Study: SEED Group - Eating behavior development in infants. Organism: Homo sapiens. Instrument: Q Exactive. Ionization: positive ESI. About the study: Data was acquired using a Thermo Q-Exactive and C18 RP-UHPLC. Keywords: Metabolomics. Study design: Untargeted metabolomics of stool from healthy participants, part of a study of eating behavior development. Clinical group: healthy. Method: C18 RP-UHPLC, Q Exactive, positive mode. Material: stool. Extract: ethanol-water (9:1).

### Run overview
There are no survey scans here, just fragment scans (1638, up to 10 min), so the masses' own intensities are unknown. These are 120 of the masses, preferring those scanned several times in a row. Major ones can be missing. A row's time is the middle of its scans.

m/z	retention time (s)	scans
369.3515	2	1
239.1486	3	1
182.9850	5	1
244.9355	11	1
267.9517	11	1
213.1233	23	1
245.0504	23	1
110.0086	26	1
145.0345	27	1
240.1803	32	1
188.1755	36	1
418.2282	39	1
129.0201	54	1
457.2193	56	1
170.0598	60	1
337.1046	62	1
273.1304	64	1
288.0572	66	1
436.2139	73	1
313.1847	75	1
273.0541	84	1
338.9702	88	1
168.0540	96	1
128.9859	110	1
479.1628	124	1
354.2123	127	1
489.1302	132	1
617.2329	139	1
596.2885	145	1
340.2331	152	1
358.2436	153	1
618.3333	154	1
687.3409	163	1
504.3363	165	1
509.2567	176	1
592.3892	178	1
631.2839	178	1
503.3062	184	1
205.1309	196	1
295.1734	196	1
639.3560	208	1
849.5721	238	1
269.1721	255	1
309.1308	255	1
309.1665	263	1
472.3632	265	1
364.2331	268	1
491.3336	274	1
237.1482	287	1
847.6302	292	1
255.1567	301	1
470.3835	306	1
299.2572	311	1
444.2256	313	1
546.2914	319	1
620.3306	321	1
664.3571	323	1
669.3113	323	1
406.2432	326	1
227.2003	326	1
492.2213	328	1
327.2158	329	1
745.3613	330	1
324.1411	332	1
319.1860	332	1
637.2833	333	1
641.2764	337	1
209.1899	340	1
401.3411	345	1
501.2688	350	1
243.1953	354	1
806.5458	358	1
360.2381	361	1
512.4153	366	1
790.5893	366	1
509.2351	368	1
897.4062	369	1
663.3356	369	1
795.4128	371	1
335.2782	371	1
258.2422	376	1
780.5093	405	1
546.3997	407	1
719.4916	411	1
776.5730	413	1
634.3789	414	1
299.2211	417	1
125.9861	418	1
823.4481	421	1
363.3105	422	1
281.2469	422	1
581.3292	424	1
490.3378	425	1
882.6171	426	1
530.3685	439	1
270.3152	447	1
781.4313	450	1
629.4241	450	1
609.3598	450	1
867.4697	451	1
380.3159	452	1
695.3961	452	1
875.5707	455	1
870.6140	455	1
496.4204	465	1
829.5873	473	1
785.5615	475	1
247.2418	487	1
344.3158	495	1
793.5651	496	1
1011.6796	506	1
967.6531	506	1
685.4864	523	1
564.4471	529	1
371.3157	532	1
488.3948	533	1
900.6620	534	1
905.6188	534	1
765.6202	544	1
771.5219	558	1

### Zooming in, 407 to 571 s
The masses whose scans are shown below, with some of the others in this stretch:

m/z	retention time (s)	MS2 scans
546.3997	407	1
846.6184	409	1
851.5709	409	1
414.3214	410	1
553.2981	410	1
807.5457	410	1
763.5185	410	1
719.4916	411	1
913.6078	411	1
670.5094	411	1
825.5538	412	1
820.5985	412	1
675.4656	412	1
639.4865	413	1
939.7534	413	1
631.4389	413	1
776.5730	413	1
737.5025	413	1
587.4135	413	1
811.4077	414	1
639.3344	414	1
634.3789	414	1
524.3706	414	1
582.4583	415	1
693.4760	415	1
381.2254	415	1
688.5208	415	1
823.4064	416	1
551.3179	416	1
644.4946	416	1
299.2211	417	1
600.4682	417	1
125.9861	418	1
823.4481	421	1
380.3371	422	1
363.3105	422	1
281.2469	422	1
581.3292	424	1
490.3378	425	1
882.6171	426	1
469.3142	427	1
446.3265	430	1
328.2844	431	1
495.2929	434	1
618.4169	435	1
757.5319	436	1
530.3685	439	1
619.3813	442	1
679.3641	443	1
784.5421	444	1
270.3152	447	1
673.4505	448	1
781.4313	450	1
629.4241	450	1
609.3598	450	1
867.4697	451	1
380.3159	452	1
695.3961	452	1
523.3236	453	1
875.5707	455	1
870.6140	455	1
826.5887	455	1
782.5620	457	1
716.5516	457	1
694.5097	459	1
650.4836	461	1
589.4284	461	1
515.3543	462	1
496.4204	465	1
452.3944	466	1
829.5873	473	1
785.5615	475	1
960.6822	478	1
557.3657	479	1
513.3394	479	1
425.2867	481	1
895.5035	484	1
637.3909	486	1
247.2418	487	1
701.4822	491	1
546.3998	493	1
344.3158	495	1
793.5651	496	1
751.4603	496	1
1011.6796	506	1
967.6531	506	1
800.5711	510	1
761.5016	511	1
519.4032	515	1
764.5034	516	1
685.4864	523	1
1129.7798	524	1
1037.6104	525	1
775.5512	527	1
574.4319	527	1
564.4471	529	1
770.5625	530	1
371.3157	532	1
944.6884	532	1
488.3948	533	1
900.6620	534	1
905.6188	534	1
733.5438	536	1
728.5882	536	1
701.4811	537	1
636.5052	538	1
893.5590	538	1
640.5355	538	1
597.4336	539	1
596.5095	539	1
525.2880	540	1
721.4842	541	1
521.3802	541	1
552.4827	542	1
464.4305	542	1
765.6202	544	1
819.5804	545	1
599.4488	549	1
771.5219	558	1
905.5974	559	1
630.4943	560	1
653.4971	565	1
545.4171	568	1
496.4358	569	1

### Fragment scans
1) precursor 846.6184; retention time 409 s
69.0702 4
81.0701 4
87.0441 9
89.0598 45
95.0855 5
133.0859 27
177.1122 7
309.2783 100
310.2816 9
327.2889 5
Ion formula probably C42H88NO15+. This ion alone may not settle the call.
Annotated peaks: 69.0702 = C5H9+; 81.0701 = C6H9+; 87.0441 = C4H7O2+; 89.0598 = C4H9O2+; 95.0855 = C7H11+; 177.1122 = C8H17O4+; 309.2783 = C20H37O2+; 327.2889 = C20H39O3+

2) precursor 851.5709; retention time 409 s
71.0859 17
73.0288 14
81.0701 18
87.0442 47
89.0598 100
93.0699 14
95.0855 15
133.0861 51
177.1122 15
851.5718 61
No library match. Formula: undetermined. Low-mass fragments fit 95.0855 C7H11+, 93.0699 C7H9+, 89.0598 C4H9O2+, 87.0442 C4H7O2+, 81.0701 C6H9+, 73.0288 C3H5O2+, 71.0859 C5H11+.

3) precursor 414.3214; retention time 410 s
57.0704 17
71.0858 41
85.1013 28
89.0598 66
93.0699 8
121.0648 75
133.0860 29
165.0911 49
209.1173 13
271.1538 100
[M+NH4]+ of C23H40O5; a weak lead is nonoxynol 4, CCCCCCCCCc1ccc(OCCOCCOCCOCCO)cc1 or something close to it.
Annotated peaks: 57.0704 = C4H9+; 71.0858 = C5H11+; 85.1013 = C6H13+; 93.0699 = C7H9+; 121.0648 = C8H9O+; 165.0911 = C10H13O2+; 209.1173 = C12H17O3+; 271.1538 = C14H23O5+

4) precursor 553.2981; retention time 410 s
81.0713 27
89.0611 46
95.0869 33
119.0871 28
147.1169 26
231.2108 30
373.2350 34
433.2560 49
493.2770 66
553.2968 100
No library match. Formula: undetermined. Losses from the precursor: C2H4O2 to 493.2770, C6H12O6 to 373.2350. Low-mass fragments fit 147.1169 C11H15+.

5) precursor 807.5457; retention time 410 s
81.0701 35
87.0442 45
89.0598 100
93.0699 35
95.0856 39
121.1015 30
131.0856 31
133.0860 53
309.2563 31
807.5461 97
Ion formula probably C42H79O14+. This ion alone may not settle the call.
Annotated peaks: 81.0701 = C6H9+; 87.0442 = C4H7O2+; 89.0598 = C4H9O2+; 93.0699 = C7H9+; 95.0856 = C7H11+; 121.1015 = C9H13+; 131.0856 = C10H11+; 309.2563 = C23H33+; 807.5461 = C42H79O14+ (precursor)

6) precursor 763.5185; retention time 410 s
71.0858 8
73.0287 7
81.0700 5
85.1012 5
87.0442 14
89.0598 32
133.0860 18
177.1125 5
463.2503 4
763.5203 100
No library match. Formula: undetermined. Low-mass fragments fit 89.0598 C4H9O2+, 87.0442 C4H7O2+, 85.1012 C6H13+, 81.0700 C6H9+, 73.0287 C3H5O2+, 71.0858 C5H11+.

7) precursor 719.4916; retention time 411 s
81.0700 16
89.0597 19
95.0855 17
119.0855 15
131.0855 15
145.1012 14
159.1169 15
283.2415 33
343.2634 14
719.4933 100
Ion formula probably C36H72NaO12+. This ion alone may not settle the call.
Annotated peaks: 81.0700 = C6H9+; 89.0597 = C4H9O2+; 95.0855 = C7H11+; 119.0855 = C9H11+; 131.0855 = C10H11+; 145.1012 = C11H13+; 159.1169 = C12H15+; 283.2415 = C21H31+; 343.2634 = C23H35O2+; 719.4933 = C36H72NaO12+ (precursor)

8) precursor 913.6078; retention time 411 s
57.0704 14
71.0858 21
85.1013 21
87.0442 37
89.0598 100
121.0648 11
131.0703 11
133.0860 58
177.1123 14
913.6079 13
Ion C44H90NaO17+, likely [M+Na]+ of C44H90O17; structure open. This ion alone may not settle the call.
Annotated peaks: 57.0704 = C4H9+; 71.0858 = C5H11+; 85.1013 = C6H13+; 87.0442 = C4H7O2+; 89.0598 = C4H9O2+; 121.0648 = C8H9O+; 131.0703 = C6H11O3+; 177.1123 = C8H17O4+; 913.6079 = C44H90NaO17+ (precursor)

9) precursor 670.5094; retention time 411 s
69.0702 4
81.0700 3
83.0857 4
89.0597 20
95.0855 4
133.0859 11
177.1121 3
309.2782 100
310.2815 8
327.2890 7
Ion C34H72NO11+, likely [M+NH4]+ of C34H68O11; structure open. A better scan would help confirm this.
Annotated peaks: 89.0597 = C4H9O2+; 309.2782 = C20H37O2+; 327.2890 = C20H39O3+

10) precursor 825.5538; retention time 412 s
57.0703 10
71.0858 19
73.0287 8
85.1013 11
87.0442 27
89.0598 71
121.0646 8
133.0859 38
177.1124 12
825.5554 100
Ion C40H82NaO15+, likely [M+Na]+ of C40H82O15; structure open. This ion alone may not settle the call.
Annotated peaks: 57.0703 = C4H9+; 71.0858 = C5H11+; 73.0287 = C3H5O2+; 85.1013 = C6H13+; 87.0442 = C4H7O2+; 89.0598 = C4H9O2+; 121.0646 = C8H9O+; 177.1124 = C8H17O4+; 825.5554 = C40H82NaO15+ (precursor)

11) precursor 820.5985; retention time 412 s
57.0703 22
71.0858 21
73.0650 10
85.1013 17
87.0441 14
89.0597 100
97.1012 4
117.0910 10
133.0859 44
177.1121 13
Elutes with scan 10, and the two masses fit one molecule, C40H82O15, as [M+Na]+ there and [M+NH4]+ here. So this ion is probably C40H86NO15+.
Annotated peaks: 57.0703 = C4H9+; 71.0858 = C5H11+; 73.0650 = C4H9O+; 85.1013 = C6H13+; 87.0441 = C4H7O2+; 89.0597 = C4H9O2+; 117.0910 = C6H13O2+; 177.1121 = C8H17O4+
Chance of each structure for C40H82O15 [M+NH4]+: CCCCCCCCCCCCOCCOCCOCCOCCOCCOCCOCCOCCOCCOCCOCCOCCOCCOCCO (0.42); something else (0.58)

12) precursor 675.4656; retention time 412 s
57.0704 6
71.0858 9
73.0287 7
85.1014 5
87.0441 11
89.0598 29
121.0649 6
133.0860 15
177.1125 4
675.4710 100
Elutes with scan 9, and the two masses fit one molecule, C34H68O11, as [M+NH4]+ there and [M+Na]+ here. Going by this scan only: Ion formula probably C36H67O11+. This ion alone may not settle the call.
Annotated peaks: 57.0704 = C4H9+; 71.0858 = C5H11+; 73.0287 = C3H5O2+; 85.1014 = C6H13+; 87.0441 = C4H7O2+; 89.0598 = C4H9O2+; 121.0649 = C8H9O+; 177.1125 = C8H17O4+; 675.4710 = C36H67O11+ (precursor)

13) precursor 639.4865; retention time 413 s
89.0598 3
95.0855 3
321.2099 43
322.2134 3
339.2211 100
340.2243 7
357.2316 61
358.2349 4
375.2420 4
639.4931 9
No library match. Ranked ion formulas (unconfirmed): C34H73O6P2+ 0.11.

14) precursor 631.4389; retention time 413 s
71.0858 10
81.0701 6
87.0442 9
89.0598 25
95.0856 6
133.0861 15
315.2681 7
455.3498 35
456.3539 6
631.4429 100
Ion C32H64NaO10+, likely [M+Na]+ of C32H64O10; structure open. Class: Fatty Acyls. This ion alone may not settle the call.
Annotated peaks: 71.0858 = C5H11+; 81.0701 = C6H9+; 87.0442 = C4H7O2+; 89.0598 = C4H9O2+; 95.0856 = C7H11+; 315.2681 = C22H35O+; 631.4429 = C32H64NaO10+ (precursor)

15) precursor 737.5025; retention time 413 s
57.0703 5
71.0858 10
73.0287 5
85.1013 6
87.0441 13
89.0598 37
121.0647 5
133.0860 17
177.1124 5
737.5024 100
Ion C36H74NaO13+, likely [M+Na]+ of C36H74O13; structure open. This ion alone may not settle the call.
Annotated peaks: 57.0703 = C4H9+; 71.0858 = C5H11+; 73.0287 = C3H5O2+; 85.1013 = C6H13+; 87.0441 = C4H7O2+; 89.0598 = C4H9O2+; 121.0647 = C8H9O+; 177.1124 = C8H17O4+; 737.5024 = C36H74NaO13+ (precursor)

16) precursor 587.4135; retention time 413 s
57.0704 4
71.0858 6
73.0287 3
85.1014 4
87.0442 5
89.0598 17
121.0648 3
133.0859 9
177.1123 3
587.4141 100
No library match. Ranked ion formulas (unconfirmed): C32H59O9+ 0.43. Low-mass fragments fit 121.0648 C8H9O+, 89.0598 C4H9O2+, 87.0442 C4H7O2+, 85.1014 C6H13+, 73.0287 C3H5O2+, 71.0858 C5H11+, 57.0704 C4H9+.

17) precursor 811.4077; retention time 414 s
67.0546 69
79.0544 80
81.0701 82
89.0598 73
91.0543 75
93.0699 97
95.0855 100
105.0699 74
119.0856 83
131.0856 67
Ion formula probably C39H64NaO16+. This ion alone may not settle the call.
Annotated peaks: 67.0546 = C5H7+; 79.0544 = C6H7+; 81.0701 = C6H9+; 89.0598 = C4H9O2+; 91.0543 = C7H7+; 93.0699 = C7H9+; 95.0855 = C7H11+; 105.0699 = C8H9+; 119.0856 = C9H11+; 131.0856 = C10H11+

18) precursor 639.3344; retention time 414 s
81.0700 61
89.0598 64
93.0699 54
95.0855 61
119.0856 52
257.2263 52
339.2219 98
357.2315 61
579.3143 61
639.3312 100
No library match. Formula: undetermined. Losses from the precursor: C2H4O2 to 579.3143. Low-mass fragments fit 119.0856 C9H11+, 95.0855 C7H11+, 93.0699 C7H9+, 89.0598 C4H9O2+, 81.0700 C6H9+.

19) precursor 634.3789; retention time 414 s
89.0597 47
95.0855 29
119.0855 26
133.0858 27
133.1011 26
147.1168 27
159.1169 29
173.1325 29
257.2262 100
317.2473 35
Ion formula probably C31H56NO12+. The call may need more than this one scan.
Annotated peaks: 89.0597 = C4H9O2+; 95.0855 = C7H11+; 119.0855 = C9H11+; 147.1168 = C11H15+; 159.1169 = C12H15+; 173.1325 = C13H17+; 257.2262 = C19H29+; 317.2473 = C21H33O2+

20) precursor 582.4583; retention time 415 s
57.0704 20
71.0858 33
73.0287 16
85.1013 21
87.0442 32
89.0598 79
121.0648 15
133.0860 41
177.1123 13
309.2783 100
Ion formula probably C30H64NO9+. This ion alone may not settle the call.
Annotated peaks: 57.0704 = C4H9+; 71.0858 = C5H11+; 73.0287 = C3H5O2+; 85.1013 = C6H13+; 87.0442 = C4H7O2+; 89.0598 = C4H9O2+; 121.0648 = C8H9O+; 177.1123 = C8H17O4+; 309.2783 = C20H37O2+

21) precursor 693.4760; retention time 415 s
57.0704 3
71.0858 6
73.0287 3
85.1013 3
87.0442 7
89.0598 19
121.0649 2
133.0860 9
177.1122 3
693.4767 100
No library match. Ranked ion formulas (unconfirmed): C36H69O12+ 0.24. Low-mass fragments fit 121.0649 C8H9O+, 89.0598 C4H9O2+, 87.0442 C4H7O2+, 85.1013 C6H13+, 73.0287 C3H5O2+, 71.0858 C5H11+, 57.0704 C4H9+.

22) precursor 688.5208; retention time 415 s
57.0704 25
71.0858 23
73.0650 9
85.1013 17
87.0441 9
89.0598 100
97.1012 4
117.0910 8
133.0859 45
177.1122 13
[M+NH4]+ of C34H70O12; a weak lead is CCCCCCCCCCCCOCCOCCOCCOCCOCCOCCOCCOCCOCCOCCOCCO or something close to it. Class: Organooxygen compounds.
Annotated peaks: 57.0704 = C4H9+; 71.0858 = C5H11+; 73.0650 = C4H9O+; 85.1013 = C6H13+; 87.0441 = C4H7O2+; 89.0598 = C4H9O2+; 97.1012 = C7H13+; 117.0910 = C6H13O2+; 177.1122 = C8H17O4+

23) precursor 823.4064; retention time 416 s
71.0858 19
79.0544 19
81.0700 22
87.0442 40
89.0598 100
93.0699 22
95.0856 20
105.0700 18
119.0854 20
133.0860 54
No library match. Formula: undetermined. Low-mass fragments fit 119.0854 C9H11+, 105.0700 C8H9+, 95.0856 C7H11+, 93.0699 C7H9+, 89.0598 C4H9O2+, 87.0442 C4H7O2+, 81.0700 C6H9+, 79.0544 C6H7+, 71.0858 C5H11+.

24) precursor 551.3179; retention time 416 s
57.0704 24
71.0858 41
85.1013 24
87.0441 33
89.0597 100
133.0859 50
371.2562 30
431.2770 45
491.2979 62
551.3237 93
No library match. Ranked ion formulas (unconfirmed): C25H47N2O11+ 0.23. Losses from the precursor: C2H4O2 to 491.2979, C6H12O6 to 371.2562. Low-mass fragments fit 89.0597 C4H9O2+, 87.0441 C4H7O2+, 85.1013 C6H13+, 71.0858 C5H11+, 57.0704 C4H9+.

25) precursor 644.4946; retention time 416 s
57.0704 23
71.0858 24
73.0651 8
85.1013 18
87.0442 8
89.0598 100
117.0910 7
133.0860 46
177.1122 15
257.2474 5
[M+NH4]+ of C32H66O11; a weak lead is CCCCCCCCCCCCOCCOCCOCCOCCOCCOCCOCCOCCOCCOCCO or something close to it. Class: Organooxygen compounds.
Annotated peaks: 57.0704 = C4H9+; 71.0858 = C5H11+; 73.0651 = C4H9O+; 85.1013 = C6H13+; 87.0442 = C4H7O2+; 89.0598 = C4H9O2+; 117.0910 = C6H13O2+; 177.1122 = C8H17O4+; 257.2474 = C16H33O2+

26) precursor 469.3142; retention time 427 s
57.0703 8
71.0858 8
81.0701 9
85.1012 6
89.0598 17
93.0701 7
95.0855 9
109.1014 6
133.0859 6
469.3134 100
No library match. Ranked ion formulas (unconfirmed): C26H45O7+ 0.29; C24H46NaO7+ 0.10. Low-mass fragments fit 109.1014 C8H13+, 95.0855 C7H11+, 93.0701 C7H9+, 89.0598 C4H9O2+, 85.1012 C6H13+, 81.0701 C6H9+, 71.0858 C5H11+, 57.0703 C4H9+.

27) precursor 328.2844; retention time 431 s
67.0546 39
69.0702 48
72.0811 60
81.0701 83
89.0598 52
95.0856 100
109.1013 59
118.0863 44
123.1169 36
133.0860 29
Ion C19H38NO3+, likely [M+H]+ of C19H37NO3; structure open. Class: Carboxylic acids and derivatives.
Annotated peaks: 67.0546 = C5H7+; 69.0702 = C5H9+; 72.0811 = C4H10N+; 81.0701 = C6H9+; 95.0856 = C7H11+; 109.1013 = C8H13+; 118.0863 = C5H12NO2+; 123.1169 = C9H15+

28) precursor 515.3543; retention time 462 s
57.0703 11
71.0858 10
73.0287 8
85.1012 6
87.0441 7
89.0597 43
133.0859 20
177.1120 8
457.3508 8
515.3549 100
Ion C26H52NaO8+, likely [M+Na]+ of C26H52O8; structure open. A better scan would help confirm this.
Annotated peaks: 57.0703 = C4H9+; 71.0858 = C5H11+; 73.0287 = C3H5O2+; 85.1012 = C6H13+; 87.0441 = C4H7O2+; 89.0597 = C4H9O2+; 177.1120 = C8H17O4+; 515.3549 = C26H52NaO8+ (precursor)

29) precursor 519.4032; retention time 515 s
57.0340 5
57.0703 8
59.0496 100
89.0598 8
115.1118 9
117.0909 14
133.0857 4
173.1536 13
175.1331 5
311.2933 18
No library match. Ranked ion formulas (unconfirmed): C32H55O5+ 0.87. Under C32H55O5+: assigned product ions: 311.2933 C20H39O2+, 175.1331 C9H19O3+, 173.1536 C10H21O2+, 117.0909 C6H13O2+, 115.1118 C7H15O+, 59.0496 C3H7O+, 57.0703 C4H9+, 57.0340 C3H5O+.

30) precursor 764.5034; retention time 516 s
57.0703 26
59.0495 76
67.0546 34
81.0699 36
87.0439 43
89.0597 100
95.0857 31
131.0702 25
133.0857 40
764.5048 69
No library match. Formula: undetermined. Low-mass fragments fit 131.0702 C6H11O3+, 95.0857 C7H11+, 89.0597 C4H9O2+, 87.0439 C4H7O2+, 81.0699 C6H9+, 67.0546 C5H7+, 59.0495 C3H7O+, 57.0703 C4H9+.

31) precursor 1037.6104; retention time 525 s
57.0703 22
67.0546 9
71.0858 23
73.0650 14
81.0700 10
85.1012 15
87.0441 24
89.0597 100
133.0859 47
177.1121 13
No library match. Formula: undetermined. Low-mass fragments fit 89.0597 C4H9O2+, 87.0441 C4H7O2+, 85.1012 C6H13+, 81.0700 C6H9+, 73.0650 C4H9O+, 71.0858 C5H11+, 67.0546 C5H7+, 57.0703 C4H9+.

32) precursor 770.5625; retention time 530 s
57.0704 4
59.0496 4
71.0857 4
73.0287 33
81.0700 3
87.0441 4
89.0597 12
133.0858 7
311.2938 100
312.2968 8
[M+NH4]+ of C39H76O13; a weak lead is CCCCCCCCCCCCCCCCCC(=O)OCCOCCOCCOCCOCCOCCOCCOCCOCCOCCC(=O)O or something close to it.
Annotated peaks: 73.0287 = C3H5O2+; 89.0597 = C4H9O2+; 311.2938 = C20H39O2+

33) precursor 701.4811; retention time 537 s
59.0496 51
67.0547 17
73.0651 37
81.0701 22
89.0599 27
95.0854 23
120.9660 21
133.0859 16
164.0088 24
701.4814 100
Ion C36H70NaO11+, likely [M+Na]+ of C36H70O11; structure open. This ion alone may not settle the call.
Annotated peaks: 59.0496 = C3H7O+; 67.0547 = C5H7+; 73.0651 = C4H9O+; 81.0701 = C6H9+; 89.0599 = C4H9O2+; 95.0854 = C7H11+; 701.4814 = C36H70NaO11+ (precursor)

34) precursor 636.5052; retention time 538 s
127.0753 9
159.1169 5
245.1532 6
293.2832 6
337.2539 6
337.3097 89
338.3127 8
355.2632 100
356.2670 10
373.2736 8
The ion is C34H70NO9+. A better scan would help confirm this. Much of the strong signal is not assigned to this ion.

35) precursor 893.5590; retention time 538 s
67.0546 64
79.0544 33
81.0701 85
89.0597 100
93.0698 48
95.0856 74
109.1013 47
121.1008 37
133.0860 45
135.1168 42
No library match. Formula: undetermined. Low-mass fragments fit 135.1168 C10H15+, 121.1008 C9H13+, 109.1013 C8H13+, 95.0856 C7H11+, 93.0698 C7H9+, 89.0597 C4H9O2+, 81.0701 C6H9+, 79.0544 C6H7+, 67.0546 C5H7+.

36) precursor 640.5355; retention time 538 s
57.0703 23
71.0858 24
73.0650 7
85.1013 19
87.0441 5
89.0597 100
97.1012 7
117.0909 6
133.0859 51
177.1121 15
[M+NH4]+ of C34H70O9; a weak lead is CCCCCCCCCCCCCCCCCCOCCOCCOCCOCCOCCOCCOCCOCCO or something close to it. Class: Organooxygen compounds.
Annotated peaks: 57.0703 = C4H9+; 71.0858 = C5H11+; 73.0650 = C4H9O+; 85.1013 = C6H13+; 87.0441 = C4H7O2+; 97.1012 = C7H13+; 117.0909 = C6H13O2+

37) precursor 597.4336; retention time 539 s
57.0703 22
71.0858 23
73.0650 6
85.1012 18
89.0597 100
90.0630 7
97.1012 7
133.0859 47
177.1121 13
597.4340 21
Ion formula probably C32H62NaO8+. This ion alone may not settle the call.
Annotated peaks: 57.0703 = C4H9+; 71.0858 = C5H11+; 73.0650 = C4H9O+; 85.1012 = C6H13+; 97.1012 = C7H13+; 597.4340 = C32H62NaO8+ (precursor)

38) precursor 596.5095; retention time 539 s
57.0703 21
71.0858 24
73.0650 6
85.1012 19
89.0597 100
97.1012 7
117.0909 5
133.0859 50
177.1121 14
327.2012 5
[M+NH4]+ of C32H66O8; a weak lead is CCCCCCCCCCCCCCCCCCOCCOCCOCCOCCOCCOCCOCCO or something close to it. Class: Organooxygen compounds.
Annotated peaks: 57.0703 = C4H9+; 71.0858 = C5H11+; 73.0650 = C4H9O+; 85.1012 = C6H13+; 97.1012 = C7H13+; 117.0909 = C6H13O2+; 327.2012 = C14H31O8+

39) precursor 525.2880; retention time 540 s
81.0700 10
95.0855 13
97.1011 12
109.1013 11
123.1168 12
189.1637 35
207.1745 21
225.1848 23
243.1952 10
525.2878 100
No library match. Ranked ion formulas (unconfirmed): C28H45O7S+ 0.32; C24H45O12+ 0.15. Low-mass fragments fit 123.1168 C9H15+, 109.1013 C8H13+, 97.1011 C7H13+, 95.0855 C7H11+, 81.0700 C6H9+.

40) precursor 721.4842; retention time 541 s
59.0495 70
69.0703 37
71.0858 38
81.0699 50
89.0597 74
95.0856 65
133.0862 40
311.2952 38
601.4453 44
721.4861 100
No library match. Ranked ion formulas (unconfirmed): C36H69N2O12+ 0.12. Low-mass fragments fit 95.0856 C7H11+, 89.0597 C4H9O2+, 81.0699 C6H9+, 71.0858 C5H11+, 69.0703 C5H9+, 59.0495 C3H7O+.

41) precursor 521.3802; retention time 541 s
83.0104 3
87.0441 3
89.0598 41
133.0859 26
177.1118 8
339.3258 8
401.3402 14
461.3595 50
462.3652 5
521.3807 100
Ion C29H54NaO6+, likely [M+Na]+ of C29H54O6; structure open. A better scan would help confirm this.
Annotated peaks: 83.0104 = C2H4NaO2+; 87.0441 = C4H7O2+; 339.3258 = C22H43O2+; 461.3595 = C27H50NaO4+ (C2H4O2 lost); 521.3807 = C29H54NaO6+ (precursor)

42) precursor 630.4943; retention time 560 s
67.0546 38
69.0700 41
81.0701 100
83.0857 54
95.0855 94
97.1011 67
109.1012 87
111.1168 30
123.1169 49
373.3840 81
Ion formula probably C35H68NO8+. This ion alone may not settle the call.
Annotated peaks: 67.0546 = C5H7+; 69.0700 = C5H9+; 81.0701 = C6H9+; 83.0857 = C6H11+; 95.0855 = C7H11+; 97.1011 = C7H13+; 109.1012 = C8H13+; 111.1168 = C8H15+; 123.1169 = C9H15+; 373.3840 = C27H49+

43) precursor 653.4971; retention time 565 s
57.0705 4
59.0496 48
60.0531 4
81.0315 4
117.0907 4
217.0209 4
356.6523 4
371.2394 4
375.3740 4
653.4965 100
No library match. Formula: undetermined. Low-mass fragments fit 59.0496 C3H7O+, 57.0705 C4H9+.

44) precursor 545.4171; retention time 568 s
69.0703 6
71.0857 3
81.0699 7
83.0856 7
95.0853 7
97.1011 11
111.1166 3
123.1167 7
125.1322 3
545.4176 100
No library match. Ranked ion formulas (unconfirmed): C34H57O5+ 0.25; C29H57N2O7+ 0.14; C32H58NaO5+ 0.11. Low-mass fragments fit 125.1322 C9H17+, 123.1167 C9H15+, 111.1166 C8H15+, 97.1011 C7H13+, 95.0853 C7H11+, 83.0856 C6H11+, 81.0699 C6H9+, 71.0857 C5H11+, 69.0703 C5H9+.

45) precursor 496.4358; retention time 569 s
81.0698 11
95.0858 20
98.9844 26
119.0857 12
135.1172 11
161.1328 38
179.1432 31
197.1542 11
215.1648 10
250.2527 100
Ion C30H58NO4+, likely [M+H]+ of C30H57NO4; structure open.
Annotated peaks: 81.0698 = C6H9+; 95.0858 = C7H11+; 119.0857 = C9H11+; 135.1172 = C10H15+; 161.1328 = C12H17+; 179.1432 = C12H19O+; 197.1542 = C12H21O2+; 215.1648 = C12H23O3+; 250.2527 = C17H32N+

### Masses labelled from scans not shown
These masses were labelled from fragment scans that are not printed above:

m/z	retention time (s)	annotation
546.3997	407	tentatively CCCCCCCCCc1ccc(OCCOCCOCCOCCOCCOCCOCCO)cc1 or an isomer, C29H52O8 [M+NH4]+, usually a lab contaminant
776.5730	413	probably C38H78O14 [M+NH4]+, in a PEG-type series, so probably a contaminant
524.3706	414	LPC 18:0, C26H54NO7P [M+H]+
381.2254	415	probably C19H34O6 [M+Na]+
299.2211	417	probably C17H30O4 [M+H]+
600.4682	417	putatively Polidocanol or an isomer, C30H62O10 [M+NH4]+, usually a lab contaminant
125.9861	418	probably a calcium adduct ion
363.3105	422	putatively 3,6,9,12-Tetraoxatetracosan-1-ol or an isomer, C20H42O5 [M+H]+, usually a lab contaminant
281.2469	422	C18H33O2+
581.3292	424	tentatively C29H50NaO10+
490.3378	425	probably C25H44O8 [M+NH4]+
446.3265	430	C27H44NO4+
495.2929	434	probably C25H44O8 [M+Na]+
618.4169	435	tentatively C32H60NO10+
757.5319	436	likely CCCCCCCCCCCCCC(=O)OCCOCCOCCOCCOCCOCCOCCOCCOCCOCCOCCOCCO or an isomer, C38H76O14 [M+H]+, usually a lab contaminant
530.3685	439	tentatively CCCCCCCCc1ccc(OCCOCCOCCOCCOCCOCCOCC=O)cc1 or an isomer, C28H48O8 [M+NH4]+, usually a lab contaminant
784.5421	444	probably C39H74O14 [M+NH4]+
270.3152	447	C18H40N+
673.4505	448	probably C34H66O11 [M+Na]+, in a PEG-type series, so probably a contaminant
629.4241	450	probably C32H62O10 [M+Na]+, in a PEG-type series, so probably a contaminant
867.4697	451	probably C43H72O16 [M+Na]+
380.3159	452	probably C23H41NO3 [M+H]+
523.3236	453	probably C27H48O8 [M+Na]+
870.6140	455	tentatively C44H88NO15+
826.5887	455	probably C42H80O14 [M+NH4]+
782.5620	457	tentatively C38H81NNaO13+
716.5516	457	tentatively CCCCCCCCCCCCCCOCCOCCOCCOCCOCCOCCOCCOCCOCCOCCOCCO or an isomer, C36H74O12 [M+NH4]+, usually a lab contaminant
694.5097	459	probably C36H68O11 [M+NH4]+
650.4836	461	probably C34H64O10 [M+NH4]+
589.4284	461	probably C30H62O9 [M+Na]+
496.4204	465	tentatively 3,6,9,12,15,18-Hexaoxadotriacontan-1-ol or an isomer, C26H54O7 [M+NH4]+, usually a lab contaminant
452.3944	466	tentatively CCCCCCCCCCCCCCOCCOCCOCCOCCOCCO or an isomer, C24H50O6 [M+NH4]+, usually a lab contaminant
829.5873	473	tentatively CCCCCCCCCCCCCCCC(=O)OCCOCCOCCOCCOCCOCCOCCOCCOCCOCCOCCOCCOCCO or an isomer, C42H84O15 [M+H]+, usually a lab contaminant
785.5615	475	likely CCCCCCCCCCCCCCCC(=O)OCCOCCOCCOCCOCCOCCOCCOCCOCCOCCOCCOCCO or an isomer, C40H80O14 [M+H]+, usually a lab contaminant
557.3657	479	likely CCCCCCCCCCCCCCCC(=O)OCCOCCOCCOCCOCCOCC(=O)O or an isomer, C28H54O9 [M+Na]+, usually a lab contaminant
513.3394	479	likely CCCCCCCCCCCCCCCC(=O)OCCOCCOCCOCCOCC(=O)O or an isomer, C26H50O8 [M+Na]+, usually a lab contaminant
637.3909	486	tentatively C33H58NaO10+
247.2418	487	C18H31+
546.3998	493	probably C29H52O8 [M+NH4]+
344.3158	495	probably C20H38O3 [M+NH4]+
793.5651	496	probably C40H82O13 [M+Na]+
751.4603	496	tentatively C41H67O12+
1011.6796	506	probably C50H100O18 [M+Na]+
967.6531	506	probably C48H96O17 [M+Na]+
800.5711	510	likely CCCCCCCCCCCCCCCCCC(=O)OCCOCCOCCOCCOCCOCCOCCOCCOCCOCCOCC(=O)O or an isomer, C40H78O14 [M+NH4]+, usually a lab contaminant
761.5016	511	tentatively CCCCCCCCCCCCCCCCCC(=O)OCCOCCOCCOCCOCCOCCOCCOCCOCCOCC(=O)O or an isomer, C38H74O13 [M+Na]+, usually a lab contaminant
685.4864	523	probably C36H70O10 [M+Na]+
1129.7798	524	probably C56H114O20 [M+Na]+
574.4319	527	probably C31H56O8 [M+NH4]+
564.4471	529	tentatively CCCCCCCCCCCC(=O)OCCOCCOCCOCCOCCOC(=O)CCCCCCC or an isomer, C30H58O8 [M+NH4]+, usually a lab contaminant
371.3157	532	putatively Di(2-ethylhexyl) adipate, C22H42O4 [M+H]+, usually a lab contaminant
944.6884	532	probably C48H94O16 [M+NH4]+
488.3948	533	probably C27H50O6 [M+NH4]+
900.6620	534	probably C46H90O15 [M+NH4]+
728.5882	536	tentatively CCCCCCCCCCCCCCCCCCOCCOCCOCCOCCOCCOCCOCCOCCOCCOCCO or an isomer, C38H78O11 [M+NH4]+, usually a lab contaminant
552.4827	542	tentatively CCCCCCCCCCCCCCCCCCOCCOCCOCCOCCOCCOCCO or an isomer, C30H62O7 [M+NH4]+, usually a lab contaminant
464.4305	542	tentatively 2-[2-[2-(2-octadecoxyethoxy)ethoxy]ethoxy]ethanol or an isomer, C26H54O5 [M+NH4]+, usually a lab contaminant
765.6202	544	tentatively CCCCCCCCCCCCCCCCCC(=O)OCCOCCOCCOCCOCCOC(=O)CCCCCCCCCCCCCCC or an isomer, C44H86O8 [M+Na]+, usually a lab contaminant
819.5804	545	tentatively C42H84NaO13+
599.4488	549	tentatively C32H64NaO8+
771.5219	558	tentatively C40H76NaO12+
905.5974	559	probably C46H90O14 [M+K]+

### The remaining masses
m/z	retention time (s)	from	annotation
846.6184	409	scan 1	tentatively C42H88NO15+
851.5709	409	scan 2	unlabelled
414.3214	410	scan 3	tentatively nonoxynol 4 or an isomer, C23H40O5 [M+NH4]+, usually a lab contaminant
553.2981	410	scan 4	unlabelled
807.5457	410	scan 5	tentatively C42H79O14+
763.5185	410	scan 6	unlabelled
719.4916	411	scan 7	tentatively C36H72NaO12+
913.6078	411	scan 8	probably C44H90O17 [M+Na]+
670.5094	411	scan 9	probably C34H68O11 [M+NH4]+
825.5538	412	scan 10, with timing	probably [M+Na]+ of the molecule that gives 820.5985 (C40H82O15), in a PEG-type series, so probably a contaminant
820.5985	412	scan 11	probably C40H82O15 [M+NH4]+, in a PEG-type series, so probably a contaminant
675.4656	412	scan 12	tentatively C36H67O11+
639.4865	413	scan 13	unlabelled
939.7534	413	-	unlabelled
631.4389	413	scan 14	probably C32H64O10 [M+Na]+
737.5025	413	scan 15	probably C36H74O13 [M+Na]+
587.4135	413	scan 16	unlabelled
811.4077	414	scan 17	tentatively C39H64NaO16+
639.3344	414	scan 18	unlabelled
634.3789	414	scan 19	tentatively C31H56NO12+
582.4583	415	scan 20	tentatively C30H64NO9+
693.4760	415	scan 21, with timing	probably [M+Na]+ of the molecule that gives 688.5208 (C34H70O12), usually a lab contaminant
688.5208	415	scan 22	tentatively CCCCCCCCCCCCOCCOCCOCCOCCOCCOCCOCCOCCOCCOCCOCCO or an isomer, C34H70O12 [M+NH4]+, usually a lab contaminant
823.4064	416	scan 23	unlabelled
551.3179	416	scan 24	unlabelled
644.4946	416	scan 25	tentatively CCCCCCCCCCCCOCCOCCOCCOCCOCCOCCOCCOCCOCCOCCO or an isomer, C32H66O11 [M+NH4]+, usually a lab contaminant
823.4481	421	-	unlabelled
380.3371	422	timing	probably [M+NH4]+ of the molecule that gives 363.3105 (putatively 3,6,9,12-Tetraoxatetracosan-1-ol or an isomer), usually a lab contaminant
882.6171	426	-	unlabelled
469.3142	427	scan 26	unlabelled
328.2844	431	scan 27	probably C19H37NO3 [M+H]+
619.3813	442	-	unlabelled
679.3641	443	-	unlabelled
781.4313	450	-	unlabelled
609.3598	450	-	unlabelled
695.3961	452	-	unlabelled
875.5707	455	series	probably an ethoxylated polymer, one of a series 44.026 Da apart in neutral mass
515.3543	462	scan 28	probably C26H52O8 [M+Na]+
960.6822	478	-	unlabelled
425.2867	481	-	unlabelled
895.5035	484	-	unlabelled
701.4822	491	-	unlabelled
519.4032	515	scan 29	unlabelled
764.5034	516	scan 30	unlabelled
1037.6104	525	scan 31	unlabelled
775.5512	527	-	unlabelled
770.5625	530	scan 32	tentatively CCCCCCCCCCCCCCCCCC(=O)OCCOCCOCCOCCOCCOCCOCCOCCOCCOCCC(=O)O or an isomer, C39H76O13 [M+NH4]+, usually a lab contaminant
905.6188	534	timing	probably [M+Na]+ of the molecule that gives 900.6620 (C46H90O15)
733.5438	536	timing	probably [M+Na]+ of the molecule that gives 728.5882 (C38H78O11), usually a lab contaminant
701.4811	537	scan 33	probably C36H70O11 [M+Na]+
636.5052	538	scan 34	probably C34H70NO9+ (the spectrum may be mixed)
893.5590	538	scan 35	unlabelled
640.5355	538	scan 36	tentatively CCCCCCCCCCCCCCCCCCOCCOCCOCCOCCOCCOCCOCCOCCO or an isomer, C34H70O9 [M+NH4]+, usually a lab contaminant
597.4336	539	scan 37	tentatively C32H62NaO8+
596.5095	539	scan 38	tentatively CCCCCCCCCCCCCCCCCCOCCOCCOCCOCCOCCOCCOCCO or an isomer, C32H66O8 [M+NH4]+, usually a lab contaminant
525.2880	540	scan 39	unlabelled
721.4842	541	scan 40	unlabelled
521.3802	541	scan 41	probably C29H54O6 [M+Na]+
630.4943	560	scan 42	tentatively C35H68NO8+
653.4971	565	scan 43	unlabelled
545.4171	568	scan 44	unlabelled
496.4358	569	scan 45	probably C30H57NO4 [M+H]+

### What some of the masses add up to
- At 412 s, 2 masses probably come from one molecule, C40H82O15, in a PEG-type series, so probably a contaminant: 820.5985 [M+NH4]+ and 825.5538 [M+Na]+.
- At 415 s, 2 masses probably come from one molecule, tentatively CCCCCCCCCCCCOCCOCCOCCOCCOCCOCCOCCOCCOCCOCCOCCO or an isomer (C34H70O12), usually a lab contaminant: 688.5208 [M+NH4]+ and 693.4760 [M+Na]+.
- At 422 s, 2 masses probably come from one molecule, putatively 3,6,9,12-Tetraoxatetracosan-1-ol or an isomer (C20H42O5), usually a lab contaminant: 363.3105 [M+H]+ and 380.3371 [M+NH4]+.
- At 534 s, 2 masses probably come from one molecule, C46H90O15: 900.6620 [M+NH4]+ and 905.6188 [M+Na]+.
- At 536 s, 2 masses probably come from one molecule, tentatively CCCCCCCCCCCCCCCCCCOCCOCCOCCOCCOCCOCCOCCOCCOCCOCCO or an isomer (C38H78O11), usually a lab contaminant: 728.5882 [M+NH4]+ and 733.5438 [M+Na]+.